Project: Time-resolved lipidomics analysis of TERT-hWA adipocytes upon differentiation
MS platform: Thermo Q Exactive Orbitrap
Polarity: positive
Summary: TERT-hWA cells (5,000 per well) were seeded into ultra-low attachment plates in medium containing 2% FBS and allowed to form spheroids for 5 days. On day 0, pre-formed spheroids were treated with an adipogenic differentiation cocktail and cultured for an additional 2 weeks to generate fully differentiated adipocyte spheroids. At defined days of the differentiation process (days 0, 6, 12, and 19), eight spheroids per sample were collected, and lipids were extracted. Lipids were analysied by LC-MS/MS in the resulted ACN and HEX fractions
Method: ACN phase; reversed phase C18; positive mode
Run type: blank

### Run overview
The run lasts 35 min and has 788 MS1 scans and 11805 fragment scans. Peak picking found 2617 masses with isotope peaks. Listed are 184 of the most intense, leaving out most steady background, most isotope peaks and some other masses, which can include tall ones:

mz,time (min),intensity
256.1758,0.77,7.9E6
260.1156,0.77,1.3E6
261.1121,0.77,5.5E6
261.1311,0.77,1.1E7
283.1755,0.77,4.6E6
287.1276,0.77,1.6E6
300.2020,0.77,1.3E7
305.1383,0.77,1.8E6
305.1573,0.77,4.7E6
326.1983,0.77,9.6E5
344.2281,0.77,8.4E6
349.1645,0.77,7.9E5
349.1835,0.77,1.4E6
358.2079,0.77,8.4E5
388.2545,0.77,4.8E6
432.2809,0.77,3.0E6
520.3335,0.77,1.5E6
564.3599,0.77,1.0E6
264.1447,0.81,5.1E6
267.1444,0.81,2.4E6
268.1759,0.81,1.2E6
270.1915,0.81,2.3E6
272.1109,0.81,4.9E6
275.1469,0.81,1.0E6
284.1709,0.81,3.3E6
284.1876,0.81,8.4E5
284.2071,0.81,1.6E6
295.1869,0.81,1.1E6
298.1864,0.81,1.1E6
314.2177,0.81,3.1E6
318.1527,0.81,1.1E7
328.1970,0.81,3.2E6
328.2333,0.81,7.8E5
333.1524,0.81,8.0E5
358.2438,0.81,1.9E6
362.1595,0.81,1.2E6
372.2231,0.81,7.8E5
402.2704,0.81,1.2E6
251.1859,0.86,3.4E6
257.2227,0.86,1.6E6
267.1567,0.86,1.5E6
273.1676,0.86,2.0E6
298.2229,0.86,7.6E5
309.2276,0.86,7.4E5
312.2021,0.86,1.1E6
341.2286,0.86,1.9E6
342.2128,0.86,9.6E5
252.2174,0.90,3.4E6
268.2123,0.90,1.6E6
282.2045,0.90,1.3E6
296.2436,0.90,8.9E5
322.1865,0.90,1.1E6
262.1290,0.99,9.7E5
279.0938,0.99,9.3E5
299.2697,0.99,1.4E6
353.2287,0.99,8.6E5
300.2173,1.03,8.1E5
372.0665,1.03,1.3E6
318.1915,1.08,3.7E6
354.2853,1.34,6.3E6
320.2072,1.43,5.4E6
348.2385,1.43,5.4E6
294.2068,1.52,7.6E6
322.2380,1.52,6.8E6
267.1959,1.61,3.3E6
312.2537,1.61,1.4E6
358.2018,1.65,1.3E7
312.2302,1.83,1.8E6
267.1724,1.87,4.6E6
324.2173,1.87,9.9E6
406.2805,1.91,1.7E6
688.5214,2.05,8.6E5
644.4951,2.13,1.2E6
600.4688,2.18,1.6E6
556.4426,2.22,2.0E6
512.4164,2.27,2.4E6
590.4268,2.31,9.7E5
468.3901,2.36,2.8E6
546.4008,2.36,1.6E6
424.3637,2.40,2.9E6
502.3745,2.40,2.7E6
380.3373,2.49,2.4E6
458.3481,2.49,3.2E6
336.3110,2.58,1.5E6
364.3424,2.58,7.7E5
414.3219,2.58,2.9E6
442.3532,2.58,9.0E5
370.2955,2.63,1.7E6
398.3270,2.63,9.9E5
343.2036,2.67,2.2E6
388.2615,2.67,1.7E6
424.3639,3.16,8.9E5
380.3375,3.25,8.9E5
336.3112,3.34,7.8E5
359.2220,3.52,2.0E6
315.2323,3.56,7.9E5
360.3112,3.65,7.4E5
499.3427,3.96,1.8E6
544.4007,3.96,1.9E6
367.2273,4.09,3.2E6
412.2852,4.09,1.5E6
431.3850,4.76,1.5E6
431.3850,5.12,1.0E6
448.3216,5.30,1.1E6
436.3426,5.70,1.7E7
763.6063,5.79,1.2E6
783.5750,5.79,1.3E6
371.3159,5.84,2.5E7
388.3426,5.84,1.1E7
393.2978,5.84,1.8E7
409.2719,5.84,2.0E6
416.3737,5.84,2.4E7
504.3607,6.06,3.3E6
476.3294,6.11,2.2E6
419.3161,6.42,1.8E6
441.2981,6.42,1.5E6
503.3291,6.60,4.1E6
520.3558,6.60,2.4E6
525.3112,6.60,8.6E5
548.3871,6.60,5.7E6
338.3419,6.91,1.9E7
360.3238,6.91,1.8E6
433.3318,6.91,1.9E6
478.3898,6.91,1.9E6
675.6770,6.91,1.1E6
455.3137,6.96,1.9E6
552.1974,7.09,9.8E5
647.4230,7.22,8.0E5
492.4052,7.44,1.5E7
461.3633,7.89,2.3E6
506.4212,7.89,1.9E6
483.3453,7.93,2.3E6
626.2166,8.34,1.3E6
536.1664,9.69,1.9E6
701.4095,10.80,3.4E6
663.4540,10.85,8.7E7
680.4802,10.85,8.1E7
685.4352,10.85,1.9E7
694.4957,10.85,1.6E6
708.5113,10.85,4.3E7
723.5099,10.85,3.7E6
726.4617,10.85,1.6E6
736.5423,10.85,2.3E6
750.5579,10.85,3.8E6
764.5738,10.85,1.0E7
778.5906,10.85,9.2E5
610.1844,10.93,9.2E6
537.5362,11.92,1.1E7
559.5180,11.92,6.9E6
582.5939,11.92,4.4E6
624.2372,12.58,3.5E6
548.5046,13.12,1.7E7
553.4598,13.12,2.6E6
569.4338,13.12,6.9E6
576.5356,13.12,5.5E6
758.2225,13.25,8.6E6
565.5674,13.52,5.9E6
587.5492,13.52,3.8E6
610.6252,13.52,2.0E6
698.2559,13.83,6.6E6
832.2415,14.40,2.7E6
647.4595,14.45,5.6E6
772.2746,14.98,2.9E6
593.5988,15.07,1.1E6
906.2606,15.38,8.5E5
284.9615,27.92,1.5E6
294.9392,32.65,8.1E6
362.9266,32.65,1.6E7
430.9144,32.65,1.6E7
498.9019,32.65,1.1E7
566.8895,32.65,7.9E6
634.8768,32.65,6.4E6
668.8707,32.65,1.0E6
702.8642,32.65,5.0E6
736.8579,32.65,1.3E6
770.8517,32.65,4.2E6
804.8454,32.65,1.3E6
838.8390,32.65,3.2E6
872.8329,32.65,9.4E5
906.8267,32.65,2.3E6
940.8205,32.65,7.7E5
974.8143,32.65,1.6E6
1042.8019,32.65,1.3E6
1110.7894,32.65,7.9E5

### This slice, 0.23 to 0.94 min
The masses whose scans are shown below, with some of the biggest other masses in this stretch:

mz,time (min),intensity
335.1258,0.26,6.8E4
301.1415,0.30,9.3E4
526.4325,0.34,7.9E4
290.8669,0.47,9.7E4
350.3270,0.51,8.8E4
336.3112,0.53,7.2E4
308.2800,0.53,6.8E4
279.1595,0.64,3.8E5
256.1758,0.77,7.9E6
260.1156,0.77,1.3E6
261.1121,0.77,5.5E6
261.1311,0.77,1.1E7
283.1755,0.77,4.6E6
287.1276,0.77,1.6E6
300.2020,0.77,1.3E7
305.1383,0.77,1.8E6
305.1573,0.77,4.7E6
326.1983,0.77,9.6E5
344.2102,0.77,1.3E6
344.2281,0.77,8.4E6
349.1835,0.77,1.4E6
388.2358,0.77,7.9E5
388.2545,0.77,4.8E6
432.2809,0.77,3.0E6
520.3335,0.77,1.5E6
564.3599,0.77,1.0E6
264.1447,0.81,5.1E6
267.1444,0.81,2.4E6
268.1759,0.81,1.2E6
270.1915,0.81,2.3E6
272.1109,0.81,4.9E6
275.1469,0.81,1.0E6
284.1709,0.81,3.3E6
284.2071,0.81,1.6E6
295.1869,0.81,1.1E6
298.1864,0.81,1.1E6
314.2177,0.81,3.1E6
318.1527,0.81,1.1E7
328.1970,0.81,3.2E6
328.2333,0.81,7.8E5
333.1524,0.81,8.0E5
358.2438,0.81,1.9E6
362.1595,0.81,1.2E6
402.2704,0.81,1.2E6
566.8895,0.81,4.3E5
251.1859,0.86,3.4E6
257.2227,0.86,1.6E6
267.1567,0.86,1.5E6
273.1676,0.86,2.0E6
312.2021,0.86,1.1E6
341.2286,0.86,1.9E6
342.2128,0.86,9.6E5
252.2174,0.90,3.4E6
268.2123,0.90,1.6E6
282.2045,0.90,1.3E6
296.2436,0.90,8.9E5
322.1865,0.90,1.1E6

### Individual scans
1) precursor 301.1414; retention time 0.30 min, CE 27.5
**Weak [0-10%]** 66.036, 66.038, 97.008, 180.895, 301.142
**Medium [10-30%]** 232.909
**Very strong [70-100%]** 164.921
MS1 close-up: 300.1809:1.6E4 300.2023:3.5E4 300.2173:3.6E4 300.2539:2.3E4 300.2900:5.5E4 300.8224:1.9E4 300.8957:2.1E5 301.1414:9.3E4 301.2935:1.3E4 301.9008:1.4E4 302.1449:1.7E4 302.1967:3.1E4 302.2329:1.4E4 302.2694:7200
The ion is C16H22NaO4+. Another ion of the same compound would help confirm this. Some main peaks are unassigned, so the spectrum may be mixed. The spectrum may be mixed.

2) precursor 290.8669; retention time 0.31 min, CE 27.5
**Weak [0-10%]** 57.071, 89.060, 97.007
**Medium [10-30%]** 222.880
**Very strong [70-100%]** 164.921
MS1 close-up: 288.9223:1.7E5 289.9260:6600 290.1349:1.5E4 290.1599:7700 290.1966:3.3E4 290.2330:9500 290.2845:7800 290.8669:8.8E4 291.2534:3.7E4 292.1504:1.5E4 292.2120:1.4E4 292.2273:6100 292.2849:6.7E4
Reads as inorganic or metal-containing ion.

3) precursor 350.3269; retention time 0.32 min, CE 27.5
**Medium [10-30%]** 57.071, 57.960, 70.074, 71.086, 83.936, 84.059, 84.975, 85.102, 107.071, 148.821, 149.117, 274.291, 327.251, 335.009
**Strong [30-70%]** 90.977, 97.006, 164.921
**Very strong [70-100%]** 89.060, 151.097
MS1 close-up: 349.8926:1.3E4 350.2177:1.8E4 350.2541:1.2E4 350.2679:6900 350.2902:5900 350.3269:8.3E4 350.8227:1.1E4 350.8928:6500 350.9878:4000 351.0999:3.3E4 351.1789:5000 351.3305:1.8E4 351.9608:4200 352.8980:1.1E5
Tentatively 2-[2-(2-tridecoxyethoxy)ethoxy]ethanol, CCCCCCCCCCCCCOCCOCCOCCO or a related isomer (C19H40O4, [M+NH4]+). Class: Organooxygen compounds. A better scan would help confirm this.
Peak assignments:
  57.071: C4H9+
  71.086: C5H11+
  85.102: C6H13+
  107.071: C4H11O3+
  149.117: C7H17O3+
  151.097: C6H15O4+ loss of C13H29N

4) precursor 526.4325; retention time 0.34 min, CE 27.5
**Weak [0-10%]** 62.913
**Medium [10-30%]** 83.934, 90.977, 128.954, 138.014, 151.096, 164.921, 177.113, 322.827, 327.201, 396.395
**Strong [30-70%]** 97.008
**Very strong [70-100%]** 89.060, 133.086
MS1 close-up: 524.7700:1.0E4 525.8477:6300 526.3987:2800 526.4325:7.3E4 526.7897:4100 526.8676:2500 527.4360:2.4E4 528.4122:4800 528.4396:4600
Likely formula C27H56O8 ([M+NH4]+, ion C27H60NO8+). A better scan would help confirm this.
Peak assignments:
  151.096: C6H15O4+
  327.201: C14H31O8+ loss of C13H29N
Ranked candidates for C27H56O8 [M+NH4]+:
  CCCCCCCCCCCCCOCCOCCOCCOCCOCCOCCOCCO: 32%
  CC(C)CCCCCCCCCCOCCOCCOCCOCCOCCOCCOCCO: 4%
  other: 64%

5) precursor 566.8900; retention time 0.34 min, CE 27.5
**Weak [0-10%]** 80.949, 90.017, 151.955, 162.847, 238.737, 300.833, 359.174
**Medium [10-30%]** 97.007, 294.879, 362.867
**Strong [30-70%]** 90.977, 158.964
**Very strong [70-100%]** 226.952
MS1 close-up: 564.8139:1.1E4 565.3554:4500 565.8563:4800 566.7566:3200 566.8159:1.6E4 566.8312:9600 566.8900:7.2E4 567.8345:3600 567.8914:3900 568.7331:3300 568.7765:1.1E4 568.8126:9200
Reads as salt cluster ion.

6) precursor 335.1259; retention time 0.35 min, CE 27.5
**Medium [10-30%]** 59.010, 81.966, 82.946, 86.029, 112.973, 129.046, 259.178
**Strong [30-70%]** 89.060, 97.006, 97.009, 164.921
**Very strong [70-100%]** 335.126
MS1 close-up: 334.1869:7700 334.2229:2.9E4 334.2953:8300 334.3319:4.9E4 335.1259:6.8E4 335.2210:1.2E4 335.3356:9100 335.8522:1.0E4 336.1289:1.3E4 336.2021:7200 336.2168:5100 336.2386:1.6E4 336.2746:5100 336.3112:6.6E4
The ion is C19H20NaO4+. Another ion of the same compound would help confirm this. Some main peaks are unassigned, so the spectrum may be mixed.

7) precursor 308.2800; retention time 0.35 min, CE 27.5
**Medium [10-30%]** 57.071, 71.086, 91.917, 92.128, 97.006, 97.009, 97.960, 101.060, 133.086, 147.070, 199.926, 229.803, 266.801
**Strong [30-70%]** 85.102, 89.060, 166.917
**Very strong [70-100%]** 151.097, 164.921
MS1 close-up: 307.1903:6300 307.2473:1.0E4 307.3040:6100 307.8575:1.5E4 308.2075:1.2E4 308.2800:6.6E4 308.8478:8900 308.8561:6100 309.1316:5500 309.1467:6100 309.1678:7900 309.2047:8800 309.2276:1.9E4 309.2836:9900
Tentative composition C16H38NO4+. A better scan would help confirm this. Some main peaks are unassigned, so the spectrum may be mixed.

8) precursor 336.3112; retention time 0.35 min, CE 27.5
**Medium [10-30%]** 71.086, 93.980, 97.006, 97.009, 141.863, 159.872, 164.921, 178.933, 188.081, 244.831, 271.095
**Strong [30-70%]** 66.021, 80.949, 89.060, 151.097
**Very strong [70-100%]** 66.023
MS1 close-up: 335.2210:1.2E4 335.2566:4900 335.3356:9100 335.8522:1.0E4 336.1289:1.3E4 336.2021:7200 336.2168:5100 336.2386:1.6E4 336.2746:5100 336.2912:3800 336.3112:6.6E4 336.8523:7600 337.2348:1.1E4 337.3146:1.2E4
The ion is C18H42NO4+. A better scan would help confirm this. Some main peaks are unassigned, so the spectrum may be mixed. The spectrum may be mixed.

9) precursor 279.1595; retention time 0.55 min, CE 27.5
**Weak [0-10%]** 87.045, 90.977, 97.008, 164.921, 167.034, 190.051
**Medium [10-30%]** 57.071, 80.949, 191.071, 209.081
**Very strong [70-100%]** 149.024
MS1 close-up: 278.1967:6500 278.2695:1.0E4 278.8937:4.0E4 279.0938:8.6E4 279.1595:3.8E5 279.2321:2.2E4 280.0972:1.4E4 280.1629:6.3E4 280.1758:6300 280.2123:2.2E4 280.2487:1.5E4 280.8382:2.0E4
Likely formula C16H22O4 ([M+H]+, ion C16H23O4+).
Peak assignments:
  57.071: C4H9+
  149.024: C8H5O3+ loss of C8H18O
  167.034: C8H7O4+ loss of C8H16
  191.071: C11H11O3+ loss of C5H12O
  209.081: C11H13O4+ loss of C5H10
Ranked candidates for C16H22O4 [M+H]+:
  2-O-pentan-2-yl 1-O-propyl benzene-1,2-dicarboxylate, CCCOC(=O)c1ccccc1C(=O)OC(C)CCC: 6%
  Dibutyl phthalate, CCCCOC(=O)c1ccccc1C(=O)OCCCC: 4%
  Diisobutyl phthalate, CC(C)COC(=O)c1ccccc1C(=O)OCC(C)C: 3%
  other: 87%

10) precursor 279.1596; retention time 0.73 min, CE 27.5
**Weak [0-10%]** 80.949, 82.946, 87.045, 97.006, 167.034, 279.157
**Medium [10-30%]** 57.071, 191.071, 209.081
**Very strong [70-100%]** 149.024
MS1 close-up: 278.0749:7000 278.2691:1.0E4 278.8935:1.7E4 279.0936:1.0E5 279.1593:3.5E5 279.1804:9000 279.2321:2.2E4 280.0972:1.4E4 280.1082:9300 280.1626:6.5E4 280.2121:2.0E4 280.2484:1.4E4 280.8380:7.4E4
Likely formula C16H22O4 ([M+H]+, ion C16H23O4+).
Peak assignments:
  57.071: C4H9+
  149.024: C8H5O3+ loss of C8H18O
  167.034: C8H7O4+ loss of C8H16
  191.071: C11H11O3+ loss of C5H12O
  209.081: C11H13O4+ loss of C5H10
  279.157: C16H23O4+ precursor
Ranked candidates for C16H22O4 [M+H]+:
  2-O-pentan-2-yl 1-O-propyl benzene-1,2-dicarboxylate, CCCOC(=O)c1ccccc1C(=O)OC(C)CCC: 6%
  Dibutyl phthalate, CCCCOC(=O)c1ccccc1C(=O)OCCCC: 4%
  Diisobutyl phthalate, CC(C)COC(=O)c1ccccc1C(=O)OCC(C)C: 3%
  other: 87%

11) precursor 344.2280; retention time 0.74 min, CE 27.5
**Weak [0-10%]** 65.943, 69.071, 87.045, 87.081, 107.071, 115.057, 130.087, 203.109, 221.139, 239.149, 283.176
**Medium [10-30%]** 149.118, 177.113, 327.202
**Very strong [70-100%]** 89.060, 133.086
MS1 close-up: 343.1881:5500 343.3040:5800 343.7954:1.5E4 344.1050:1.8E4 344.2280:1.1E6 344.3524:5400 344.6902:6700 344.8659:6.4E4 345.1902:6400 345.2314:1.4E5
C14H30O8, seen as [M+NH4]+; assigned to heptaethylene glycol, OCCOCCOCCOCCOCCOCCOCCO.
Peak assignments:
  89.060: C4H9O2+ (*CCOCCO)
  107.071: C4H11O3+ (*OCCOCCO)
  133.086: C6H13O3+ (*CCOCCOCCO)
  149.118: C7H17O3+ loss of C7H17NO5
  177.113: C8H17O4+ (*CCOCCOCCOCCO)
  327.202: C14H31O8+ loss of NH3
Ranked candidates for C14H30O8 [M+NH4]+:
  heptaethylene glycol, OCCOCCOCCOCCOCCOCCOCCO: 94%
  other: 6%

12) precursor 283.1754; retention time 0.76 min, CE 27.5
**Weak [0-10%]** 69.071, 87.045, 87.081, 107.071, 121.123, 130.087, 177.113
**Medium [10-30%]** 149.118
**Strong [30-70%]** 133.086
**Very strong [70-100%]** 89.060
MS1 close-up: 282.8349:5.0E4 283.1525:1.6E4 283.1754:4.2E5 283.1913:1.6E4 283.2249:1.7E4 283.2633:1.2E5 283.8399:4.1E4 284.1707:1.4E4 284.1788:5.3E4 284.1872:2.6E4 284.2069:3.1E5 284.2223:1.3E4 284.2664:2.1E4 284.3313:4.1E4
Hexaethylene glycol, C12H26O7, [M+H]+, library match (level 2). SMILES OCCOCCOCCOCCOCCOCCO.
Peak assignments:
  87.045: C4H7O2+
  89.060: C4H9O2+ (*CCOCCO)
  133.086: C6H13O3+ (*CCOCCOCCO)
  177.113: C8H17O4+ (*CCOCCOCCOCCO)

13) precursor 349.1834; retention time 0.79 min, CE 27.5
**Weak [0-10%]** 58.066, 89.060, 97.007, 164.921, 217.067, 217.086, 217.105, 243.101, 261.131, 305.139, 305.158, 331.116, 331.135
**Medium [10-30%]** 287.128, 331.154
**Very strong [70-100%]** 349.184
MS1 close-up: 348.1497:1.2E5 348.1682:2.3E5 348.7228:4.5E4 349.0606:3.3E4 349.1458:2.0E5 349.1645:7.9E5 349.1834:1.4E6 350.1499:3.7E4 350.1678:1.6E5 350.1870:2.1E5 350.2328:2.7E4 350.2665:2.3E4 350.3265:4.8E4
Comes out with scan 11, and the two masses fit one molecule, C14H30O8, as [M+NH4]+ there and [M+Na]+ here. So this ion is probably C14H30NaO8+.

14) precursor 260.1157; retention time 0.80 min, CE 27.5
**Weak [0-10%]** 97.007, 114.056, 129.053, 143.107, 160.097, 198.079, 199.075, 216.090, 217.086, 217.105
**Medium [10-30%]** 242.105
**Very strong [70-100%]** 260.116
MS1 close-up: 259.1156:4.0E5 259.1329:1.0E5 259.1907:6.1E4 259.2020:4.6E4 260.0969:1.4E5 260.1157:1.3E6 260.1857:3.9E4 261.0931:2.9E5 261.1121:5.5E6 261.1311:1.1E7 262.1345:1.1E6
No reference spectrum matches. Formula candidates: C11H19ClN3O2+ 0.10. Neutral losses: H2O to 242.105.

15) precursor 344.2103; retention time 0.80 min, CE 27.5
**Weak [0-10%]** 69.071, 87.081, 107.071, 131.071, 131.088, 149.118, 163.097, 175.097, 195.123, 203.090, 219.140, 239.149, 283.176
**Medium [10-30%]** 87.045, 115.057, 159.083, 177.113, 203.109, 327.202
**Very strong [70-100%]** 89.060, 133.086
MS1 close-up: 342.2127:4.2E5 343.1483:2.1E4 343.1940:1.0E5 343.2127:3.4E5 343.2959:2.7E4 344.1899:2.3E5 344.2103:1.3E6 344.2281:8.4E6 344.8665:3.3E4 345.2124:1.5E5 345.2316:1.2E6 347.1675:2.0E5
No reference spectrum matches. No confident formula. Low-mass fragments fit 149.118 C7H17O3+, 133.086 C6H13O3+, 131.071 C6H11O3+, 107.071 C4H11O3+, 89.060 C4H9O2+. The spectrum may be mixed.

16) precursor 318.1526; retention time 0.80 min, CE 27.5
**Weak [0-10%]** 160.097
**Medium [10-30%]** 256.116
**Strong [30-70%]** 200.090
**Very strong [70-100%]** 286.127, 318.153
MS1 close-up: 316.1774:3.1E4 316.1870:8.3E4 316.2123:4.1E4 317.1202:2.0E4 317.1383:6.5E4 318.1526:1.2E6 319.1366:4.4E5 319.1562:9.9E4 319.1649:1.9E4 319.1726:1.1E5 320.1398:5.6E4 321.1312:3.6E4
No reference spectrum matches. Formula candidates: C12H25NNaO7+ 0.62. If right, neutral C12H25NO7, [M+Na]+. Assuming C12H25NNaO7+: assigned ions: 286.127 C11H21NNaO6+, 256.116 C10H19NNaO5+, 200.090 C7H15NNaO4+. Neutral losses: CH4O to 286.127.

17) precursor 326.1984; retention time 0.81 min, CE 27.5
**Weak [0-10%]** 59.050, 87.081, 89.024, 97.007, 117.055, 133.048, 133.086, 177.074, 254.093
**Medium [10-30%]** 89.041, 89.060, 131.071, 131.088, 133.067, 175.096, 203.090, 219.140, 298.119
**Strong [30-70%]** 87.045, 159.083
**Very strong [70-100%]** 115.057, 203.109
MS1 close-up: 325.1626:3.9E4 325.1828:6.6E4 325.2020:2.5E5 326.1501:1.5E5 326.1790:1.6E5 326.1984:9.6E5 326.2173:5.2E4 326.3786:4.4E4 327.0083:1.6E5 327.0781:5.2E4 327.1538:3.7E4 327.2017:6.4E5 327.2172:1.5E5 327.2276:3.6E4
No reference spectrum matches. No confident formula. Low-mass fragments fit 133.086 C6H13O3+, 131.071 C6H11O3+, 117.055 C5H9O3+.

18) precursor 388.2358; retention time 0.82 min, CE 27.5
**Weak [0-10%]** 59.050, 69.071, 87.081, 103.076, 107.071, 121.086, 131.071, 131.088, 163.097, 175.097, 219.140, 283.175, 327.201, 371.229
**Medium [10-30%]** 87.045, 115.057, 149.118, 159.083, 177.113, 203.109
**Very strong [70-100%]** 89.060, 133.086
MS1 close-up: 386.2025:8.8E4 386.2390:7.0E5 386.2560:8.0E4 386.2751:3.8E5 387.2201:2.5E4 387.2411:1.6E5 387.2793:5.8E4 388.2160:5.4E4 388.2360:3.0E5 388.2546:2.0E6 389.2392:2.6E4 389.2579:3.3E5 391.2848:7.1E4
Likely formula C16H32O9 ([M+NH4]+, ion C16H36NO9+). What was isolated is the M+2 isotope of that ion. The spectrum may be mixed.

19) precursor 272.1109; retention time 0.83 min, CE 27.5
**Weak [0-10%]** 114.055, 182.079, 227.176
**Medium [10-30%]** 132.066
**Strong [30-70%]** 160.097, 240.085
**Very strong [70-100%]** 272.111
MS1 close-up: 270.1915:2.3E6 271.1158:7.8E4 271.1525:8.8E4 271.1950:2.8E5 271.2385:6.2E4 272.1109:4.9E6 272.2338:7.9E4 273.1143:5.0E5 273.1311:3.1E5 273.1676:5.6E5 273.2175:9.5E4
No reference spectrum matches. Formula candidates: C10H19NNaO6+ 0.62. If right, neutral C10H19NO6, [M+Na]+. Assuming C10H19NNaO6+: peaks explained: 240.085 C9H15NNaO5+, 160.097 C7H14NO3+, 132.066 C5H10NO3+, 114.055 C5H8NO2+. Neutral losses: CH4O to 240.085.

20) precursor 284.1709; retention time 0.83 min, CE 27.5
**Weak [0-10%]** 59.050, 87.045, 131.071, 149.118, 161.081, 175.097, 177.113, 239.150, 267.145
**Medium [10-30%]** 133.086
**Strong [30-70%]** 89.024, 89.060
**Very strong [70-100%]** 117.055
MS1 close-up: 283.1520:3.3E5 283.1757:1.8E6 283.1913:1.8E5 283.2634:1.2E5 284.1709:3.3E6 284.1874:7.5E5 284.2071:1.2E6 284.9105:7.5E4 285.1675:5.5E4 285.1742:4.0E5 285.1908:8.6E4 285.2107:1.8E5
Tentatively COC(=O)COCCOCCOCCOCCO (C11H22O7, [M+NH4]+).
Peak assignments:
  87.045: C4H7O2+
  89.024: C3H5O3+
  89.060: C4H9O2+ loss of C7H17NO5
  117.055: C5H9O3+
  131.071: C6H11O3+
  133.086: C6H13O3+ loss of C5H13NO4
  175.097: C8H15O4+
  177.113: C8H17O4+ loss of C3H9NO3
  239.150: C10H23O6+ loss of CH3NO
  267.145: C11H23O7+ loss of NH3
Ranked candidates for C11H22O7 [M+NH4]+:
  COC(=O)COCCOCCOCCOCCO: 65%
  other: 35%

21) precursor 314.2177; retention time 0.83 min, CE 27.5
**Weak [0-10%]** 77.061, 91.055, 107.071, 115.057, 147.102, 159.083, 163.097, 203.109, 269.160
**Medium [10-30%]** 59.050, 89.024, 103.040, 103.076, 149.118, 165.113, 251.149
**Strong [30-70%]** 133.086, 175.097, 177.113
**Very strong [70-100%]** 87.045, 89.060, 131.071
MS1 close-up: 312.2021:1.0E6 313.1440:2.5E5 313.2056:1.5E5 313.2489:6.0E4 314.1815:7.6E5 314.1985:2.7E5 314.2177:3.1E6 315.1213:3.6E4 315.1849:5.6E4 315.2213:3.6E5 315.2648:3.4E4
Likely formula C13H28O7 ([M+NH4]+, ion C13H32NO7+). Class: Organooxygen compounds.
Peak assignments:
  59.050: C3H7O+
  77.061: C3H9O2+
  87.045: C4H7O2+
  89.024: C3H5O3+
  89.060: C4H9O2+
  103.040: C4H7O3+
  103.076: C5H11O2+
  107.071: C4H11O3+
  131.071: C6H11O3+
  133.086: C6H13O3+
  147.102: C7H15O3+
  149.118: C7H17O3+ loss of C6H15NO4
  163.097: C7H15O4+
  165.113: C7H17O4+ loss of C6H15NO3
  251.149: C11H23O6+
  269.160: C11H25O7+ loss of C2H7N

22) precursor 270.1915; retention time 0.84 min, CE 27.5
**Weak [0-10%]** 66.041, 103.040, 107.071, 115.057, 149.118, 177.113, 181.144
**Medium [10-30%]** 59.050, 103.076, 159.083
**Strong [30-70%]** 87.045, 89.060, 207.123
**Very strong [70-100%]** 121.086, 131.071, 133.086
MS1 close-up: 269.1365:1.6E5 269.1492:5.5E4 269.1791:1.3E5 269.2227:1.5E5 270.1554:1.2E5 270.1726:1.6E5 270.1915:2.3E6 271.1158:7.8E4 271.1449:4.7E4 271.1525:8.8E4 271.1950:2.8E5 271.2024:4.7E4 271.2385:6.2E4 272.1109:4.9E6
Likely formula C11H24O6 ([M+NH4]+, ion C11H28NO6+).
Peak assignments:
  59.050: C3H7O+
  87.045: C4H7O2+
  89.060: C4H9O2+
  103.040: C4H7O3+
  103.076: C5H11O2+
  107.071: C4H11O3+ loss of C7H17NO3
  121.086: C5H13O3+ loss of C6H15NO3
  131.071: C6H11O3+
  133.086: C6H13O3+
  149.118: C7H17O3+ loss of C4H11NO3
  177.113: C8H17O4+
  207.123: C9H19O5+

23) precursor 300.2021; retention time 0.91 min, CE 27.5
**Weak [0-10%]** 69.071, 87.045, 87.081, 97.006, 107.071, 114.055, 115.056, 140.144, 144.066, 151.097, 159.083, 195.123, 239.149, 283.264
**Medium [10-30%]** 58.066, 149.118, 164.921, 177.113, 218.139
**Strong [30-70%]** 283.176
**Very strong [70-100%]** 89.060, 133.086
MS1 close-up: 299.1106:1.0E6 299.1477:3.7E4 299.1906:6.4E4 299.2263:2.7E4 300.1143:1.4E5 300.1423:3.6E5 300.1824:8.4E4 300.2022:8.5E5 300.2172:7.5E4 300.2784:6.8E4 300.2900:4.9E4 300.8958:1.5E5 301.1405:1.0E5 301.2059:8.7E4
Elutes with scan 12, and the two masses fit one molecule, C12H26O7, as [M+H]+ there and [M+NH4]+ here. The ion is then C12H30NO7+.
Peak assignments:
  69.071: C5H9+
  87.081: C5H11O+
  89.060: C4H9O2+
  107.071: C4H11O3+ loss of C8H19NO4
  133.086: C6H13O3+
  149.118: C7H17O3+ loss of C5H13NO4
  218.139: C10H20NO4+
  239.149: C10H23O6+ loss of C2H7NO
  283.176: C12H27O7+ loss of NH3

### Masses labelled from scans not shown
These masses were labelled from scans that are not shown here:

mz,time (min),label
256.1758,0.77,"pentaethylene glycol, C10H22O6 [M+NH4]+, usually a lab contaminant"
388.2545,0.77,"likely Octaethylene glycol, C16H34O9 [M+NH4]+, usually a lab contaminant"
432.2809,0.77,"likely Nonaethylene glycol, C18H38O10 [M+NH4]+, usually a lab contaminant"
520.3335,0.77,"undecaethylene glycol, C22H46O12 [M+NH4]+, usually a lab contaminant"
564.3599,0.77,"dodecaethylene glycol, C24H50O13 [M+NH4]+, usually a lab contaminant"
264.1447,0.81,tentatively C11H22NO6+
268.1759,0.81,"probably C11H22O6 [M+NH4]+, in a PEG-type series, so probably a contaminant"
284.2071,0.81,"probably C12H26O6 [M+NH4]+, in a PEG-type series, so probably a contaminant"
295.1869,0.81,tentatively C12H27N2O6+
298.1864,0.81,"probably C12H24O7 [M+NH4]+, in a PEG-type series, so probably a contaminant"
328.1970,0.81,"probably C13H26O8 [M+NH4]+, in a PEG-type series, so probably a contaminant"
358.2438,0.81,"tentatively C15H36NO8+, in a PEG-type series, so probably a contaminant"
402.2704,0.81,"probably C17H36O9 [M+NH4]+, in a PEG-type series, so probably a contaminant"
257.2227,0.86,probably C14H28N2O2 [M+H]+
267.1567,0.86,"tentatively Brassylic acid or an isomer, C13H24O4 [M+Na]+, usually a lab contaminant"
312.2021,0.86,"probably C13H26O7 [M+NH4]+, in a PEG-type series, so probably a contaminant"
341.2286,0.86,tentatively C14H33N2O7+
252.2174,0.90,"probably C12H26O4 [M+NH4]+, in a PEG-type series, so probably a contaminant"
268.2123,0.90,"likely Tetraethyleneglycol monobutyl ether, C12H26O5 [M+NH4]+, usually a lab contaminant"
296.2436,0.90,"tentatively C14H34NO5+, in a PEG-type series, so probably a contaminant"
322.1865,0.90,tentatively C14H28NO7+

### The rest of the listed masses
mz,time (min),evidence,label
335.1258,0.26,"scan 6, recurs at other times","probably C19H20NaO4+ (the spectrum may be mixed) (perhaps background, or a peak's tail)"
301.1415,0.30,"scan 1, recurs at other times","probably C16H22NaO4+ (the spectrum may be mixed) (perhaps background, or a peak's tail)"
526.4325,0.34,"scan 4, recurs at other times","probably C27H56O8 [M+NH4]+ (perhaps background, or a peak's tail)"
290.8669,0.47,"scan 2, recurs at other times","probably an inorganic or metal-containing ion (perhaps background, or a peak's tail)"
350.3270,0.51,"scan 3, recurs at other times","tentatively 2-[2-(2-tridecoxyethoxy)ethoxy]ethanol or an isomer, C19H40O4 [M+NH4]+, usually a lab contaminant (perhaps background, or a peak's tail)"
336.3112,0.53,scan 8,probably C18H42NO4+ (the spectrum may be mixed)
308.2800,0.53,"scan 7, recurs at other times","tentatively C16H38NO4+ (the spectrum may be mixed) (perhaps background, or a peak's tail)"
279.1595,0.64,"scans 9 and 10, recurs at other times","probably C16H22O4 [M+H]+ (perhaps background, or a peak's tail)"
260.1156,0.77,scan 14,no label
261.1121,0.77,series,"likely a PEG-type polymer or detergent, one of a series with steps of C2H4O"
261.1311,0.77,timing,"probably [M+Na]+ of the molecule that gives 256.1758 (pentaethylene glycol), usually a lab contaminant"
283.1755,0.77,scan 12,"putatively Hexaethylene glycol, C12H26O7 [M+H]+, usually a lab contaminant"
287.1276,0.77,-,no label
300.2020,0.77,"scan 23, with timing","probably [M+NH4]+ of the molecule that gives 283.1755 (putatively Hexaethylene glycol), usually a lab contaminant"
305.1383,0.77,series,"likely a PEG-type polymer or detergent, one of a series with steps of C2H4O"
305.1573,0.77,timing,"probably [M+Na]+ of the molecule that gives 283.1755 (putatively Hexaethylene glycol), usually a lab contaminant"
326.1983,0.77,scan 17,no label
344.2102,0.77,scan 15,no label
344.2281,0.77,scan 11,"heptaethylene glycol, C14H30O8 [M+NH4]+, usually a lab contaminant"
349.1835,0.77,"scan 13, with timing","probably [M+Na]+ of the molecule that gives 344.2281 (heptaethylene glycol), usually a lab contaminant"
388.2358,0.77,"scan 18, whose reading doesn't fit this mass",no label
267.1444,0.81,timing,"probably [M+H]+ of the molecule that gives 284.1709 (tentatively COC(=O)COCCOCCOCCOCCO), usually a lab contaminant"
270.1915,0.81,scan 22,"probably C11H24O6 [M+NH4]+, in a PEG-type series, so probably a contaminant"
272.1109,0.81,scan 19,no label
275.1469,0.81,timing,"probably [M+Na]+ of the molecule that gives 270.1915 (C11H24O6), in a PEG-type series, so probably a contaminant"
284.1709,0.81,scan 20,"tentatively COC(=O)COCCOCCOCCOCCO, C11H22O7 [M+NH4]+, usually a lab contaminant"
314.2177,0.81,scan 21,"probably C13H28O7 [M+NH4]+, in a PEG-type series, so probably a contaminant"
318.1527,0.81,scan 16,no label
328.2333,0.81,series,"likely a PEG-type polymer or detergent, one of a series with steps of C2H4O"
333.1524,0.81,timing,"probably [M+Na]+ of the molecule that gives 328.1970 (C13H26O8), in a PEG-type series, so probably a contaminant"
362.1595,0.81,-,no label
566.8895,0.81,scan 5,probably a salt cluster ion
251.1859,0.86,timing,"probably [M+H]+ of the molecule that gives 268.2123 (likely Tetraethyleneglycol monobutyl ether), usually a lab contaminant"
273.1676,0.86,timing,"probably [M+Na]+ of the molecule that gives 268.2123 (likely Tetraethyleneglycol monobutyl ether), usually a lab contaminant"
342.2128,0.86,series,"likely a PEG-type polymer or detergent, one of a series with steps of C2H4O"
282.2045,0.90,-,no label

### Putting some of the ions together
- At 0.77 min, 2 masses probably come from one molecule, heptaethylene glycol (C14H30O8), usually a lab contaminant: 344.2281 [M+NH4]+ and 349.1835 [M+Na]+.
- At 0.77 min, 3 masses probably come from one molecule, putatively Hexaethylene glycol (C12H26O7), usually a lab contaminant: 283.1755 [M+H]+, 305.1573 [M+Na]+ and 300.2020 [M+NH4]+.
- At 0.77 min, 2 masses probably come from one molecule, pentaethylene glycol (C10H22O6), usually a lab contaminant: 256.1758 [M+NH4]+ and 261.1311 [M+Na]+.
- At 0.81 min, 2 masses probably come from one molecule, tentatively COC(=O)COCCOCCOCCOCCO (C11H22O7), usually a lab contaminant: 284.1709 [M+NH4]+ and 267.1444 [M+H]+.
- At 0.81 min, 2 masses probably come from one molecule, C11H24O6, in a PEG-type series, so probably a contaminant: 270.1915 [M+NH4]+ and 275.1469 [M+Na]+.
- At 0.81 min, 2 masses probably come from one molecule, C13H26O8, in a PEG-type series, so probably a contaminant: 328.1970 [M+NH4]+ and 333.1524 [M+Na]+.
- At 0.90 min, 3 masses probably come from one molecule, likely Tetraethyleneglycol monobutyl ether (C12H26O5), usually a lab contaminant: 268.2123 [M+NH4]+, 251.1859 [M+H]+ and 273.1676 [M+Na]+.